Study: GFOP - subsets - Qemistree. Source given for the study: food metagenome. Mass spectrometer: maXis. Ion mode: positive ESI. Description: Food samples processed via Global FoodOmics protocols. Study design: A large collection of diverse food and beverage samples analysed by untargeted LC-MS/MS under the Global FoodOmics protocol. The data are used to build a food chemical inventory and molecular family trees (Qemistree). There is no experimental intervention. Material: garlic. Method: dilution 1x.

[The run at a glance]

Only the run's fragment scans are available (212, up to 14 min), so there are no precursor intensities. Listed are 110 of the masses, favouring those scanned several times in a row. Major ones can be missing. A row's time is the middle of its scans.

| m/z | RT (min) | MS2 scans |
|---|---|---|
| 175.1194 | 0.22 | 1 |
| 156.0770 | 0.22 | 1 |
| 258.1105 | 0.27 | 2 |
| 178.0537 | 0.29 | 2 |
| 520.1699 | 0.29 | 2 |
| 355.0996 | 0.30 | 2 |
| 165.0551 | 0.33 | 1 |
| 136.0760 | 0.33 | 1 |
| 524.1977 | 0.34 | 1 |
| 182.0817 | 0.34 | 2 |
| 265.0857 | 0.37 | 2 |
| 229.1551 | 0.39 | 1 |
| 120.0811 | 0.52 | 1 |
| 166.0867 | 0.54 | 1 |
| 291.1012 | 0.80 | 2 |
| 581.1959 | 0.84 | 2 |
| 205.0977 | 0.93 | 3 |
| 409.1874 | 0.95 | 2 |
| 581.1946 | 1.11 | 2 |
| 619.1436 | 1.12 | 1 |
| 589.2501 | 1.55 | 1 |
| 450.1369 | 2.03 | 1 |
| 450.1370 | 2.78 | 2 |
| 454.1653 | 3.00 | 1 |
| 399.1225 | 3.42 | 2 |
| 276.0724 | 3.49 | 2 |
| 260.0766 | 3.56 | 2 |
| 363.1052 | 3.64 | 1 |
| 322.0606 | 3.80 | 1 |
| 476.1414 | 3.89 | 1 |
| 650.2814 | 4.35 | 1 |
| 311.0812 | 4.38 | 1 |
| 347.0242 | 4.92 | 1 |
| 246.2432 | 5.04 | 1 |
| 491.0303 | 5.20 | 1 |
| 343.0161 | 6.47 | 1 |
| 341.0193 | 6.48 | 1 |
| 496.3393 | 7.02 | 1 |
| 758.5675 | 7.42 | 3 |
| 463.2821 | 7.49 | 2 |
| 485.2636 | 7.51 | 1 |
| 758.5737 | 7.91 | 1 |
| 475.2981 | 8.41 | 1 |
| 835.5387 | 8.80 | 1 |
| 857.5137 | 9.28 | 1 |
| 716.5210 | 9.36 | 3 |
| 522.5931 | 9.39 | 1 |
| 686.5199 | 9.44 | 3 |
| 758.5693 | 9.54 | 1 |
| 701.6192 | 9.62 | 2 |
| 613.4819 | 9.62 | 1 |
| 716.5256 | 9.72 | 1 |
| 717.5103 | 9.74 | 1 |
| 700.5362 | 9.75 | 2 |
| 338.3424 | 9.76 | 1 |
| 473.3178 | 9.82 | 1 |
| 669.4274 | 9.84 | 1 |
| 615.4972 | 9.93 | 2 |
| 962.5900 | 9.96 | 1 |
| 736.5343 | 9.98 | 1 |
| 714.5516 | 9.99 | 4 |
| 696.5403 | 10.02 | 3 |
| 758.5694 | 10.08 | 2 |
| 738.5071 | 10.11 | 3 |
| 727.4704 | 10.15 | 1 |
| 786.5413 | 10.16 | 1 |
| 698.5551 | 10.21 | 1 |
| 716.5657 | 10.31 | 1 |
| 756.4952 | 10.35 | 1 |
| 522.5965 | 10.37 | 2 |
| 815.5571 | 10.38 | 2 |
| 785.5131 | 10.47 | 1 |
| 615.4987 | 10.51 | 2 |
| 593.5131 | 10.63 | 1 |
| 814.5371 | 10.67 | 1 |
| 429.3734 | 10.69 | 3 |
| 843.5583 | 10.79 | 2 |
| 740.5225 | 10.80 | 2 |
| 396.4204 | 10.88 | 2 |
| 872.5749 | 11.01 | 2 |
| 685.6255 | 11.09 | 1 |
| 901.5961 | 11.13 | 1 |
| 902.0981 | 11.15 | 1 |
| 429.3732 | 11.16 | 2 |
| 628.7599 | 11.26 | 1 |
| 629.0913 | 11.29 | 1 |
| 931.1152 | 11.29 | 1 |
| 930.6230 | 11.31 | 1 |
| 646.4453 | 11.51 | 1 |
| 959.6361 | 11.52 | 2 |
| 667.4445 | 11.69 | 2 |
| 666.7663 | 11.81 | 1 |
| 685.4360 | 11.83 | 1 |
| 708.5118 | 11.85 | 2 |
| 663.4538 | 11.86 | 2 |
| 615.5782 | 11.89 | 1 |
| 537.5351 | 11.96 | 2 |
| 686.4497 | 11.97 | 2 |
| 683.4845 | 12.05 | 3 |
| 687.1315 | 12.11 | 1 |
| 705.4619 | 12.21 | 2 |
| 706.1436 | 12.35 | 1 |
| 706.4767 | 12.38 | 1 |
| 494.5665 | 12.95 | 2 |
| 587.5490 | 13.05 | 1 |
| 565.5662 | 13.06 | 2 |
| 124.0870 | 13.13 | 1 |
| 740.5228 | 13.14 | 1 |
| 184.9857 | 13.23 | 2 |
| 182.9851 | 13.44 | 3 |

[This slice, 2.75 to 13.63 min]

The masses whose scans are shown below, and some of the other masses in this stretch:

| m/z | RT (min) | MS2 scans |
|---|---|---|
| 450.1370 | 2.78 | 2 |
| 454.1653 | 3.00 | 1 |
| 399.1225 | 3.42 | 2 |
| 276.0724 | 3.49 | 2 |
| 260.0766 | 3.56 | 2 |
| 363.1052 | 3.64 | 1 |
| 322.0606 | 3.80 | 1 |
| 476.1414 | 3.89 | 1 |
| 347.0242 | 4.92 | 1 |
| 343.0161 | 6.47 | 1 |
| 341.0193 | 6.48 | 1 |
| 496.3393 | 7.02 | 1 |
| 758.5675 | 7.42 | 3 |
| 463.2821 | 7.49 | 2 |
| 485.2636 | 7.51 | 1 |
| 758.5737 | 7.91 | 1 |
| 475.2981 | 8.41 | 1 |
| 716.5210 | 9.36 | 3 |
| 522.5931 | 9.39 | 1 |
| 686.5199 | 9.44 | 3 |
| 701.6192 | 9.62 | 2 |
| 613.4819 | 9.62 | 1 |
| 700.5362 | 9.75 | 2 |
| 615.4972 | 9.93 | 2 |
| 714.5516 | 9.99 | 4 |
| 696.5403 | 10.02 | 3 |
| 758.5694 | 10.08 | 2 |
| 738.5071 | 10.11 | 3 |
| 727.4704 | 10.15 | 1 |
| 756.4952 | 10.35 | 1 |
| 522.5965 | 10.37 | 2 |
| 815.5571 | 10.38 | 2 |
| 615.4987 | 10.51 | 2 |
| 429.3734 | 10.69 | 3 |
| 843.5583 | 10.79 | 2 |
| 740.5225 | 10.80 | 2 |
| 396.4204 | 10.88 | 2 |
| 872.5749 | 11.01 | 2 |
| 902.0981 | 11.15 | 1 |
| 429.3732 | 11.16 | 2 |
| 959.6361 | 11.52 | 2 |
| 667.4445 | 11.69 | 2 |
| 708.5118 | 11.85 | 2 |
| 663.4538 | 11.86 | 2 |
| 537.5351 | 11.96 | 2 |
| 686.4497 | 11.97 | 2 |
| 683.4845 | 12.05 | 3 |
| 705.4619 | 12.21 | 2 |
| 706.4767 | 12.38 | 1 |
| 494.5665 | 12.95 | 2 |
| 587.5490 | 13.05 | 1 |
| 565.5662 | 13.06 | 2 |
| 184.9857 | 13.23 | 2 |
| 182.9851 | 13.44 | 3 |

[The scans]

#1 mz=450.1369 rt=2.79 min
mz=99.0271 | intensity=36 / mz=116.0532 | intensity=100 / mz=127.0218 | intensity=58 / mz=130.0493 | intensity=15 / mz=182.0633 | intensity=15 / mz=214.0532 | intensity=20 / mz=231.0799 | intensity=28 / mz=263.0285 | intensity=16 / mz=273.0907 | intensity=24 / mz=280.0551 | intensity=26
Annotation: [M+H]+ of C17H27N3O7S2; a weak lead is CC=CSCC(NC(=O)CCC(N)C(=O)O)C(=O)NC(CS(=O)C=CC)C(=O)O or something close to it. Likely class: Carboxylic acids and derivatives.
Peak assignments: 273.0907 C11H17N2O4S+ (loss of C6H11NO3S) | 263.0285 C9H13NO4S2+• | 214.0532 C9H12NO3S+ | 182.0633 C9H12NOS+ | 130.0493 C5H8NO3+ | 127.0218 C6H7OS+ | 116.0532 C5H10NS+ | 99.0271 C5H7S+

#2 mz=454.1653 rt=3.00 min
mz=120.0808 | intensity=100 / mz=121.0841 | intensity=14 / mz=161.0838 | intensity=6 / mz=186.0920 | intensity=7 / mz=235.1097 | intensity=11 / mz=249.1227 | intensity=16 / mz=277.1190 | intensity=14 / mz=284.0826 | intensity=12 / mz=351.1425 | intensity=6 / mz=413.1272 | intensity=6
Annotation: Likely formula C20H27N3O7S ([M+H]+, ion C20H28N3O7S+). Likely class: Carboxylic acids and derivatives.
Peak assignments: 284.0826 C12H16N2O4S+• | 277.1190 C14H17N2O4+ (loss of C6H11NO3S) | 249.1227 C13H17N2O3+ | 235.1097 C15H13N3+• | 186.0920 C12H12NO+ | 120.0808 C8H10N+
Ranked candidates for C20H27N3O7S [M+H]+: C=CC[S+]([O-])CC(NC(=O)C(Cc1ccccc1)NC(=O)CCC(N)C(=O)O)C(=O)O (in silico) (0.16) | something else (0.84)

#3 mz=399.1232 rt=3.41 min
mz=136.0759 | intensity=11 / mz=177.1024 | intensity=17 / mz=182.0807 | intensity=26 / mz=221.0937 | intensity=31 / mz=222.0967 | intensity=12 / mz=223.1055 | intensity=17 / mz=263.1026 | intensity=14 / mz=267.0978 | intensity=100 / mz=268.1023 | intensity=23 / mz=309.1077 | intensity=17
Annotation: Tentative formulas, best first: C17H23N2O7S+ 0.28. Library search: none.

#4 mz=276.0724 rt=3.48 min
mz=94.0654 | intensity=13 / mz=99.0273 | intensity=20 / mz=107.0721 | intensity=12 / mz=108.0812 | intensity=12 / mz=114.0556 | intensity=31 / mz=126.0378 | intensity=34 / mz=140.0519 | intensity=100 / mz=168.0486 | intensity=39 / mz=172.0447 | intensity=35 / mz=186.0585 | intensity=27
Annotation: Likely formula C11H17NO3S2 ([M+H]+, ion C11H18NO3S2+). Likely class: Carboxylic acids and derivatives.
Peak assignments: 186.0585 C8H12NO2S+ (loss of C3H6OS) | 168.0486 C8H10NOS+ (loss of C3H8O2S) | 126.0378 C6H8NS+ (loss of C5H10O3S) | 114.0556 C5H8NO2+ (loss of C6H10OS2) | 108.0812 C7H10N+ (loss of C4H8O3S2) | 99.0273 C5H7S+ (loss of C6H11NO3S) | 94.0654 C6H8N+ (loss of C5H10O3S2)

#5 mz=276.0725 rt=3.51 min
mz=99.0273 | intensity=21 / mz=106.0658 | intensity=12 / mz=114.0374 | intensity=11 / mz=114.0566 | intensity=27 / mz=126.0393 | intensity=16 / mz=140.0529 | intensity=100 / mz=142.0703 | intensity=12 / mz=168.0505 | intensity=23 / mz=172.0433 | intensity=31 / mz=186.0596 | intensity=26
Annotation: Likely formula C11H17NO3S2 ([M+H]+, ion C11H18NO3S2+). Likely class: Carboxylic acids and derivatives.
Peak assignments: 186.0596 C8H12NO2S+ (loss of C3H6OS) | 172.0433 C7H10NO2S+ (loss of C4H8OS) | 168.0505 C5H14NOS2+ (loss of C6H4O2) | 140.0529 C7H10NS+ (loss of C4H8O3S) | 114.0374 C5H8NS+ (loss of C6H10O3S) | 106.0658 C7H8N+ (loss of C4H10O3S2) | 99.0273 C5H7S+ (loss of C6H11NO3S)

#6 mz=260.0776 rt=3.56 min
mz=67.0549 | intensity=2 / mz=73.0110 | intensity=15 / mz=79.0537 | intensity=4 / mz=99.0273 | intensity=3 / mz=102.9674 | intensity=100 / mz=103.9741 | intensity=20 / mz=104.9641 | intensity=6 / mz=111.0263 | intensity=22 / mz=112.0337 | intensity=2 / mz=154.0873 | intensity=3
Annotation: Tentative formulas, best first: C11H18NO2S2+ 0.82. Top candidate: [M+H]+ of C11H17NO2S2. Assuming C11H18NO2S2+: fragment formulas: 111.0263 C6H7S+, 102.9674 C3H3S2+, 73.0110 C3H5S+. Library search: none.

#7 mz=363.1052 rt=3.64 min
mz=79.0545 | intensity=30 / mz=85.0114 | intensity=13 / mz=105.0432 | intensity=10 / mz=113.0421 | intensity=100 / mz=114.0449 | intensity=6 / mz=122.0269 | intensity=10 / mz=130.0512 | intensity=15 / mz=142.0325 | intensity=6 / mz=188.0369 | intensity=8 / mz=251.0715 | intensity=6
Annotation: Likely formula C14H22N2O5S2 ([M+H]+, ion C14H23N2O5S2+). Likely class: Carboxylic acids and derivatives.
Peak assignments: 251.0715 C8H15N2O5S+ (loss of C6H8S) | 142.0325 C6H8NOS+ | 122.0269 C3H8NO2S+ | 113.0421 C6H9S+ | 85.0114 C4H5S+ | 79.0545 C6H7+
Ranked candidates for C14H22N2O5S2 [M+H]+: O=C(CCC(NCC=CC=CCS)C(=O)O)NC(CS)C(=O)O (in silico) (0.20) | something else (0.80)

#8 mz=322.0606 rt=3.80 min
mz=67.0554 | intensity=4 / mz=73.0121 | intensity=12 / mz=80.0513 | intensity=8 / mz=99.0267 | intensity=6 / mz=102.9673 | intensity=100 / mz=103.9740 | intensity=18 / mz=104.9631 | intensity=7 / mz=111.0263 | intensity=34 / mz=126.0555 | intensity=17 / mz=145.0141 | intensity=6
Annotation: Low-mass fragments fit 145.0141 C5H5O5+, 126.0555 C6H8NO2+. Formula: undetermined. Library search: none.

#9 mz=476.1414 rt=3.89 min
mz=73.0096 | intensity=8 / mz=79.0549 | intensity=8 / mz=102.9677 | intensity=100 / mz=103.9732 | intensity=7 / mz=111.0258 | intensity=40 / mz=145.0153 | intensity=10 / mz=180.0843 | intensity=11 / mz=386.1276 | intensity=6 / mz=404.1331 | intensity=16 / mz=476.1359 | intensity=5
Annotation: Low-mass fragments fit 79.0549 C6H7+. Tentative formulas, best first: C20H30NO8S2+ 0.10. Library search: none.

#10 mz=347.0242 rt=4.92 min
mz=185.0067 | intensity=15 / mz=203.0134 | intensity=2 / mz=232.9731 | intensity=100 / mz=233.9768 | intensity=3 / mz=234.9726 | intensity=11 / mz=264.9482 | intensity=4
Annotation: Reads as inorganic or metal-containing ion.

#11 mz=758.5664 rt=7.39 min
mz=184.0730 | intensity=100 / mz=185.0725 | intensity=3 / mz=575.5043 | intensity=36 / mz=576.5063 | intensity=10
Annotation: Probably PC 34:2, C42H80NO8P, as [M+H]+. A better scan would help confirm this.
Peak assignments: 575.5043 C37H67O4+ (loss of C5H14NO4P) | 184.0730 C5H15NO4P+

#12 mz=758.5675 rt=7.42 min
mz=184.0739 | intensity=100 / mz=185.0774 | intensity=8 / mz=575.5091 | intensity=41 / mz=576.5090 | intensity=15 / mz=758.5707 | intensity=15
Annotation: Probably PC 34:2, C42H80NO8P, as [M+H]+.
Peak assignments: 758.5707 C42H81NO8P+ precursor | 576.5090 C37H68O4+• | 575.5091 C40H65NO+• | 184.0739 C5H15NO4P+

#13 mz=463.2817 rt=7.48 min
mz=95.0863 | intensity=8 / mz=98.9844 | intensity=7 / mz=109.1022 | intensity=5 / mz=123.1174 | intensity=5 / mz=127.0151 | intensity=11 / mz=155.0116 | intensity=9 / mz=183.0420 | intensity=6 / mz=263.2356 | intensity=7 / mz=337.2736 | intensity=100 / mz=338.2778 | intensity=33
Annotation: [M+H]+ of C23H43O7P; a weak lead is CCCCCC=CCC=CCCCCCCCC(=O)OCC(O)COP(=O)(O)OCC or something close to it. Likely class: Glycerophospholipids.
Peak assignments: 337.2736 C21H37O3+ (loss of C2H7O4P) | 183.0420 C5H12O5P+ | 155.0116 C3H8O5P+ | 127.0151 C2H8O4P+ | 123.1174 C9H15+ | 109.1022 C8H13+ | 98.9844 H4O4P+ | 95.0863 C7H11+
Ranked candidates for C23H43O7P [M+H]+: CCCCCC=CCC=CCCCCCCCC(=O)OCC(O)COP(=O)(O)OCC (0.41) | CCCCCC=CCC=CCCCCCCCC(=O)OC(CO)COP(=O)(O)OCC (in silico) (0.05) | something else (0.54)

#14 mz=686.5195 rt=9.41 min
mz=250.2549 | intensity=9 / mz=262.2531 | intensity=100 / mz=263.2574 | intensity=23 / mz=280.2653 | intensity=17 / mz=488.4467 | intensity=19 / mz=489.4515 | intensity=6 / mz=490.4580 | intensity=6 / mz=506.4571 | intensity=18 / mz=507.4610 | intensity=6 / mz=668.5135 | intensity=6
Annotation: Tentatively the lipid HexCer 32:2;O3 (C38H71NO9, [M+H]+).
Peak assignments: 668.5135 C38H70NO8+ (loss of H2O) | 506.4571 C32H60NO3+ (loss of C6H12O6) | 488.4467 C32H58NO2+ (loss of C6H14O7) | 280.2653 C18H34NO+ | 262.2531 C18H32N+

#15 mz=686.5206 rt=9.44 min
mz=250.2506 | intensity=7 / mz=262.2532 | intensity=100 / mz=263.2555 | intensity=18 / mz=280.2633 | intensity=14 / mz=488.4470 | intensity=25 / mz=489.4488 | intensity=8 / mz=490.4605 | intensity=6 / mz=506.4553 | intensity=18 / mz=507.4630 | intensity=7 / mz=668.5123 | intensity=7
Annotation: Tentatively the lipid HexCer 32:2;O3 (C38H71NO9, [M+H]+).
Peak assignments: 668.5123 C38H70NO8+ (loss of H2O) | 506.4553 C32H60NO3+ (loss of C6H12O6) | 490.4605 C32H60NO2+ (loss of C6H12O7) | 488.4470 C32H58NO2+ (loss of C6H14O7) | 280.2633 C18H34NO+ | 262.2532 C18H32N+

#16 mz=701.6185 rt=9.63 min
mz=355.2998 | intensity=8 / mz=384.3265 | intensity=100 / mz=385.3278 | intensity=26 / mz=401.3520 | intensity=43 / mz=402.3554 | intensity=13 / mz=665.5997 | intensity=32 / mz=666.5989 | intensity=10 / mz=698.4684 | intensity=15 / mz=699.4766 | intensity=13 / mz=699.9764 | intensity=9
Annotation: Likely formula C44H80N2O4 ([M+H]+, ion C44H81N2O4+). A better scan would help confirm this.
Peak assignments: 665.5997 C44H77N2O2+ (loss of 2 H2O) | 401.3520 C26H45N2O+ | 384.3265 C26H42NO+ | 355.2998 C25H39O+
Ranked candidates for C44H80N2O4 [M+H]+: CCCCCCC(O)CCCCCCCCCCC(=O)NCc1cccc(CNC(=O)CCCCCCCCCCC(O)CCCCCC)c1 (0.10) | CCCCCCC(O)CCCCCCCCCCC(=O)NCc1ccc(CNC(=O)CCCCCCCCCCC(O)CCCCCC)cc1 (0.05) | something else (0.85)

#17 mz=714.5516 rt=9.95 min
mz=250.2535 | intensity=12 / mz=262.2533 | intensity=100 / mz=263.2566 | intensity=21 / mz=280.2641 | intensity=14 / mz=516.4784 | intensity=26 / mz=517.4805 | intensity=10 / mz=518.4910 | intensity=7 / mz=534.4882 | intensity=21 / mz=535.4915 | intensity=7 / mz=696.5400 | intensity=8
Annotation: Tentatively the lipid HexCer 34:2;O3 (C40H75NO9, [M+H]+).
Peak assignments: 696.5400 C40H74NO8+ (loss of H2O) | 534.4882 C34H64NO3+ (loss of C6H12O6) | 516.4784 C34H62NO2+ (loss of C6H14O7) | 280.2641 C18H34NO+ | 262.2533 C18H32N+ | 250.2535 C17H32N+

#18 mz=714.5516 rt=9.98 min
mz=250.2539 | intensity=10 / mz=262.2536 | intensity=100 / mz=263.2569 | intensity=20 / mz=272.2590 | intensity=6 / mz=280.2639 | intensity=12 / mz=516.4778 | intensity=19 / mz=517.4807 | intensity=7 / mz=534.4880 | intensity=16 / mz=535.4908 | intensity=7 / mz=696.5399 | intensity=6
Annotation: Tentatively the lipid HexCer 34:2;O3 (C40H75NO9, [M+H]+).
Peak assignments: 696.5399 C40H74NO8+ (loss of H2O) | 534.4880 C34H64NO3+ (loss of C6H12O6) | 516.4778 C34H62NO2+ (loss of C6H14O7) | 280.2639 C18H34NO+ | 272.2590 C16H34NO2+ | 262.2536 C18H32N+ | 250.2539 C17H32N+

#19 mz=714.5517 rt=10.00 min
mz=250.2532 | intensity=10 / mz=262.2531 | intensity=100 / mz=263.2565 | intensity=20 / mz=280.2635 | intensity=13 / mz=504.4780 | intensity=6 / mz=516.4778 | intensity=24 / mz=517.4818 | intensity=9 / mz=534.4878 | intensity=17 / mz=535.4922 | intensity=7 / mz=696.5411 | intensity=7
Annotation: Tentatively the lipid HexCer 34:2;O3 (C40H75NO9, [M+H]+).
Peak assignments: 696.5411 C40H74NO8+ (loss of H2O) | 534.4878 C34H64NO3+ (loss of C6H12O6) | 516.4778 C34H62NO2+ (loss of C6H14O7) | 504.4780 C33H62NO2+ | 280.2635 C18H34NO+ | 262.2531 C18H32N+ | 250.2532 C17H32N+

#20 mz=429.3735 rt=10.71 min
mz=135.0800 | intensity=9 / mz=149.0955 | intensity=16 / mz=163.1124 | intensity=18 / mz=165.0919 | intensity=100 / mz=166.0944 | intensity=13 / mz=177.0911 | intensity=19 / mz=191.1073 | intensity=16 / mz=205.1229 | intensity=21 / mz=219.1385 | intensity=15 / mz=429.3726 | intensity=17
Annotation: Likely formula C29H48O2 ([M+H]+, ion C29H49O2+). Likely class: Prenol lipids.
Peak assignments: 429.3726 C29H49O2+ precursor | 219.1385 C14H19O2+ | 205.1229 C13H17O2+ | 191.1073 C12H15O2+ | 177.0911 C11H13O2+ | 165.0919 C10H13O2+ | 163.1124 C11H15O+ | 149.0955 C10H13O+ | 135.0800 C9H11O+

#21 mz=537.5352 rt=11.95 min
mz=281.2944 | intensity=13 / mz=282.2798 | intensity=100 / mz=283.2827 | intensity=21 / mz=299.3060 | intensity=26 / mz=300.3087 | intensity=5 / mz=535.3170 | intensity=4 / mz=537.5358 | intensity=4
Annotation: [M+H]+ of C34H68N2O2; a weak lead is N-[2-(hexadecanoylamino)ethyl]hexadecanamide, CCCCCCCCCCCCCCCC(=O)NCCNC(=O)CCCCCCCCCCCCCCC or something close to it. Likely class: Fatty Acyls.
Peak assignments: 537.5358 C34H69N2O2+ precursor | 299.3060 C18H39N2O+ | 282.2798 C18H36NO+ | 281.2944 C18H37N2+

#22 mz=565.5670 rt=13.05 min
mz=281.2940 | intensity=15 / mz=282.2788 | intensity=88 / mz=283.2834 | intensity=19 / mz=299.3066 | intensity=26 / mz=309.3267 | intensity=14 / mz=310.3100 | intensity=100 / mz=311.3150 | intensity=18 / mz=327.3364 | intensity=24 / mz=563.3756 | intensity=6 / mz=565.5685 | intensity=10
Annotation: [M+H]+ of C36H72N2O2; a weak lead is N-[2-(hexadecanoylamino)ethyl]octadecanamide, CCCCCCCCCCCCCCCCCC(=O)NCCNC(=O)CCCCCCCCCCCCCCC or something close to it. Likely class: Fatty Acyls.
Peak assignments: 565.5685 C36H73N2O2+ precursor | 327.3364 C20H43N2O+ | 310.3100 C20H40NO+ | 309.3267 C20H41N2+ | 299.3066 C18H39N2O+ | 282.2788 C18H36NO+ | 281.2940 C18H37N2+

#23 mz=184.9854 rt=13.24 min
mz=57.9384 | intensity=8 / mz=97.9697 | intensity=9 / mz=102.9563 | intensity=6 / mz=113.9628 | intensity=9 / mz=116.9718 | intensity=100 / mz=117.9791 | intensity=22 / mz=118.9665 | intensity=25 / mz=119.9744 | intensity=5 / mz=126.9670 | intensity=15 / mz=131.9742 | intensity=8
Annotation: Reads as inorganic or metal-containing ion.

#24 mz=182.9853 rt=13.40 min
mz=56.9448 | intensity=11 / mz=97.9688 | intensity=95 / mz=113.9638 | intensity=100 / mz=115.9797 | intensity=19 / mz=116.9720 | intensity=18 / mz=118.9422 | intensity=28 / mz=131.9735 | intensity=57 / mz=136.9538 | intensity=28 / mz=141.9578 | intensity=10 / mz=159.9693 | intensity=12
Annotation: Reads as inorganic or metal-containing ion.

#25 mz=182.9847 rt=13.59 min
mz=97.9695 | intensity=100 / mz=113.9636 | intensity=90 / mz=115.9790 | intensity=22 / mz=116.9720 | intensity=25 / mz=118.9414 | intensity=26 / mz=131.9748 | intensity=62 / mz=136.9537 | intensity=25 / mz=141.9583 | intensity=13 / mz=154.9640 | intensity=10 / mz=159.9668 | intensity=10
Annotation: Reads as inorganic or metal-containing ion.

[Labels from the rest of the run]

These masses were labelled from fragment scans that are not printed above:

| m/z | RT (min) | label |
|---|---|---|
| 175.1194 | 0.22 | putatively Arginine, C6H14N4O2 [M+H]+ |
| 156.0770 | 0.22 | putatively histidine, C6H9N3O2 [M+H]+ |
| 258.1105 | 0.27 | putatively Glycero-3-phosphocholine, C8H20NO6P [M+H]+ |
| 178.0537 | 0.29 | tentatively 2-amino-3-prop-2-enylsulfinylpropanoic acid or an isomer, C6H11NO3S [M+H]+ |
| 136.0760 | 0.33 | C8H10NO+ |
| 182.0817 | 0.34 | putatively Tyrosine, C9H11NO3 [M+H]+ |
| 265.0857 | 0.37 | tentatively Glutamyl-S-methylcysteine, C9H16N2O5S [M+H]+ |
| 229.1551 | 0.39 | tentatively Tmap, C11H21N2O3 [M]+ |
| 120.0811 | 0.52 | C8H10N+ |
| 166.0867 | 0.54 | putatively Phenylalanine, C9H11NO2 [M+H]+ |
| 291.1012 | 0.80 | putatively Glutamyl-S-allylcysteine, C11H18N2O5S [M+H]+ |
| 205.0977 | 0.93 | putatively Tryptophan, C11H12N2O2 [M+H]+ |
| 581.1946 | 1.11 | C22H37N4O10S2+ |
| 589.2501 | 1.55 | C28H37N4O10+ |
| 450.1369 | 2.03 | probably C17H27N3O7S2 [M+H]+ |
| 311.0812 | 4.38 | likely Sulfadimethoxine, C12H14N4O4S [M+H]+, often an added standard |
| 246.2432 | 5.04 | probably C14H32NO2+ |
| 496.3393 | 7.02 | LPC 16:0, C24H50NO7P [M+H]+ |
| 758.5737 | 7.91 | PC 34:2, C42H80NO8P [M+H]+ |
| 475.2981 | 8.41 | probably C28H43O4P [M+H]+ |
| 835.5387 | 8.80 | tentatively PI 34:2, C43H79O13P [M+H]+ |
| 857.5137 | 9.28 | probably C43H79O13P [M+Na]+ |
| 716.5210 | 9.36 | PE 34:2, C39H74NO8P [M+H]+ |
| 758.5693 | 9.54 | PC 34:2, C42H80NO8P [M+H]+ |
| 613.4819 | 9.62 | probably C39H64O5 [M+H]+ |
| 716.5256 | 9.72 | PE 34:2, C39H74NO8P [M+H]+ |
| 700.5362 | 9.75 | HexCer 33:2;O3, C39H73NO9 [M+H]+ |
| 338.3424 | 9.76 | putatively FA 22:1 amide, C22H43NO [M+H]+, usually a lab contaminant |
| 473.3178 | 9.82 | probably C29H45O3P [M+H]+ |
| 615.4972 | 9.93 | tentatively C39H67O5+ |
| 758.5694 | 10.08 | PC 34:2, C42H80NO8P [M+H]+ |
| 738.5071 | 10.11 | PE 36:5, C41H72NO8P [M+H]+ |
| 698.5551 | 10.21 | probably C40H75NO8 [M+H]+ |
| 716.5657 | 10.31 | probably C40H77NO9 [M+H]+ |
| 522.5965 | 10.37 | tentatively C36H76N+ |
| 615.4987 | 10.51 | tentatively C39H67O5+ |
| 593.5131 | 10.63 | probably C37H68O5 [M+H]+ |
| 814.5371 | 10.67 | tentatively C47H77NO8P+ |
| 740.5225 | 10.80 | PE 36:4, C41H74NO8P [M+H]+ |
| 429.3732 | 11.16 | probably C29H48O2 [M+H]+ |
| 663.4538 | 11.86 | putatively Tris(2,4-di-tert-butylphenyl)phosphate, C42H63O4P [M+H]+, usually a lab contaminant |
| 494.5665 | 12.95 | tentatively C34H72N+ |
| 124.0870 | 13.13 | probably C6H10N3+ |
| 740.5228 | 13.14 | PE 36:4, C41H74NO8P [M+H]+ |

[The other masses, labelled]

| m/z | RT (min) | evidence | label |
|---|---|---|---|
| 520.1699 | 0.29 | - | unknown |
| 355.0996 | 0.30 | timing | probably [2M+H]+ of the molecule that gives 178.0537 (tentatively 2-amino-3-prop-2-enylsulfinylpropanoic acid or an isomer) |
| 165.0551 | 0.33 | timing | probably [M+H-NH3]+ of the molecule that gives 182.0817 (putatively Tyrosine) |
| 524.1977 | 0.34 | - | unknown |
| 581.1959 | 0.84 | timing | probably [2M+H]+ of the molecule that gives 291.1012 (putatively Glutamyl-S-allylcysteine) |
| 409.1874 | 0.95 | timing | probably [2M+H]+ of the molecule that gives 205.0977 (putatively Tryptophan) |
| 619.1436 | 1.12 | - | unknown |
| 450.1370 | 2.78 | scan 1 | tentatively CC=CSCC(NC(=O)CCC(N)C(=O)O)C(=O)NC(CS(=O)C=CC)C(=O)O or an isomer, C17H27N3O7S2 [M+H]+ |
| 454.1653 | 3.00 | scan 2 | probably C20H27N3O7S [M+H]+ |
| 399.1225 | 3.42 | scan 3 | unknown |
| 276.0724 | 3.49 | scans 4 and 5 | probably C11H17NO3S2 [M+H]+ |
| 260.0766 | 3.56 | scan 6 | unknown |
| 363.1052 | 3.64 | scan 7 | probably C14H22N2O5S2 [M+H]+ |
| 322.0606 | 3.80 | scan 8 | unknown |
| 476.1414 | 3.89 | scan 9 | unknown |
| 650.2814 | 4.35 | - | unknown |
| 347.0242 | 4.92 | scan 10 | probably an inorganic or metal-containing ion |
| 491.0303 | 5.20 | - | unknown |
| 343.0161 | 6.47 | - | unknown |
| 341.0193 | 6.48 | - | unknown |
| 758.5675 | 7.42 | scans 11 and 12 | likely PC 34:2, C42H80NO8P [M+H]+ |
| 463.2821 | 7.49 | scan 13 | tentatively CCCCCC=CCC=CCCCCCCCC(=O)OCC(O)COP(=O)(O)OCC or an isomer, C23H43O7P [M+H]+ |
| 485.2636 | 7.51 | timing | probably [M+Na]+ of the molecule that gives 463.2821 (tentatively CCCCCC=CCC=CCCCCCCCC(=O)OCC(O)COP(=O)(O)OCC or an isomer) |
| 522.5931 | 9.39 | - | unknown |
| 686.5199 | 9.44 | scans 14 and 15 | tentatively HexCer 32:2;O3, C38H71NO9 [M+H]+ |
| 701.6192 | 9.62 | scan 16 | probably C44H80N2O4 [M+H]+ |
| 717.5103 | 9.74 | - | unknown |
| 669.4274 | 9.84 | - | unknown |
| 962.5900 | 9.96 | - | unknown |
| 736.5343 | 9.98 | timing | probably [M+Na]+ of the molecule that gives 714.5516 (tentatively HexCer 34:2;O3) |
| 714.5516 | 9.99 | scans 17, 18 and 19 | tentatively HexCer 34:2;O3, C40H75NO9 [M+H]+ |
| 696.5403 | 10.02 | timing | probably [M+H-H2O]+ of the molecule that gives 714.5516 (tentatively HexCer 34:2;O3) |
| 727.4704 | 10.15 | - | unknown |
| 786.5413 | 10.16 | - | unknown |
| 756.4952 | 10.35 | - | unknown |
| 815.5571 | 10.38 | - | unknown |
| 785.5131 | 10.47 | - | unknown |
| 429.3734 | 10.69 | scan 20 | probably C29H48O2 [M+H]+ |
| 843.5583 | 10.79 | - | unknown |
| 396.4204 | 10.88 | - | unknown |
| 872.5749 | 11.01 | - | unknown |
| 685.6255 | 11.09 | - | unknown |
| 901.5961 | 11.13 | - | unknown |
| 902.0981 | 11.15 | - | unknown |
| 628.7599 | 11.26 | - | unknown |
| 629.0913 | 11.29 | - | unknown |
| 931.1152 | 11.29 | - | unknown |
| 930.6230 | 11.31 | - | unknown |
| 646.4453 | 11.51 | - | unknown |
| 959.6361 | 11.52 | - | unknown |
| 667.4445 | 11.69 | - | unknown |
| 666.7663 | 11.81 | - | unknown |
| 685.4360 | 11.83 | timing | probably [M+Na]+ of the molecule that gives 663.4538 (putatively Tris(2,4-di-tert-butylphenyl)phosphate), usually a lab contaminant |
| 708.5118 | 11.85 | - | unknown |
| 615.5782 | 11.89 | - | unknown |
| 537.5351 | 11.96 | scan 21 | tentatively N-[2-(hexadecanoylamino)ethyl]hexadecanamide or an isomer, C34H68N2O2 [M+H]+, usually a lab contaminant |
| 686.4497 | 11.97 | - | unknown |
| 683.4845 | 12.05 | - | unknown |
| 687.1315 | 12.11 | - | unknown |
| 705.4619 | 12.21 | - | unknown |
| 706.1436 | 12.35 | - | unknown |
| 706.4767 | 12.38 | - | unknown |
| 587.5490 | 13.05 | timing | probably [M+Na]+ of the molecule that gives 565.5662 (tentatively N-[2-(hexadecanoylamino)ethyl]octadecanamide or an isomer), usually a lab contaminant |
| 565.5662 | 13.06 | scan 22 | tentatively N-[2-(hexadecanoylamino)ethyl]octadecanamide or an isomer, C36H72N2O2 [M+H]+, usually a lab contaminant |
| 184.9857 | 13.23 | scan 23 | probably an inorganic or metal-containing ion |
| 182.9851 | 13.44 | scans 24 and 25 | probably an inorganic or metal-containing ion |

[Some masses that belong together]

- At 0.29 min, 2 masses probably come from one molecule, tentatively 2-amino-3-prop-2-enylsulfinylpropanoic acid or an isomer (C6H11NO3S): 178.0537 [M+H]+ and 355.0996 [2M+H]+.
- At 0.34 min, 2 masses probably come from one molecule, putatively Tyrosine (C9H11NO3): 182.0817 [M+H]+ and 165.0551 [M+H-NH3]+.
- At 0.80 min, 2 masses probably come from one molecule, putatively Glutamyl-S-allylcysteine (C11H18N2O5S): 291.1012 [M+H]+ and 581.1959 [2M+H]+.
- At 0.93 min, 2 masses probably come from one molecule, putatively Tryptophan (C11H12N2O2): 205.0977 [M+H]+ and 409.1874 [2M+H]+.
- At 7.49 min, 2 masses probably come from one molecule, tentatively CCCCCC=CCC=CCCCCCCCC(=O)OCC(O)COP(=O)(O)OCC or an isomer (C23H43O7P): 463.2821 [M+H]+ and 485.2636 [M+Na]+.
- At 9.99 min, 3 masses probably come from one molecule, tentatively HexCer 34:2;O3 (C40H75NO9): 714.5516 [M+H]+, 736.5343 [M+Na]+ and 696.5403 [M+H-H2O]+.
- At 11.86 min, 2 masses probably come from one molecule, putatively Tris(2,4-di-tert-butylphenyl)phosphate (C42H63O4P), usually a lab contaminant: 663.4538 [M+H]+ and 685.4360 [M+Na]+.
- At 13.06 min, 2 masses probably come from one molecule, tentatively N-[2-(hexadecanoylamino)ethyl]octadecanamide or an isomer (C36H72N2O2), usually a lab contaminant: 565.5662 [M+H]+ and 587.5490 [M+Na]+.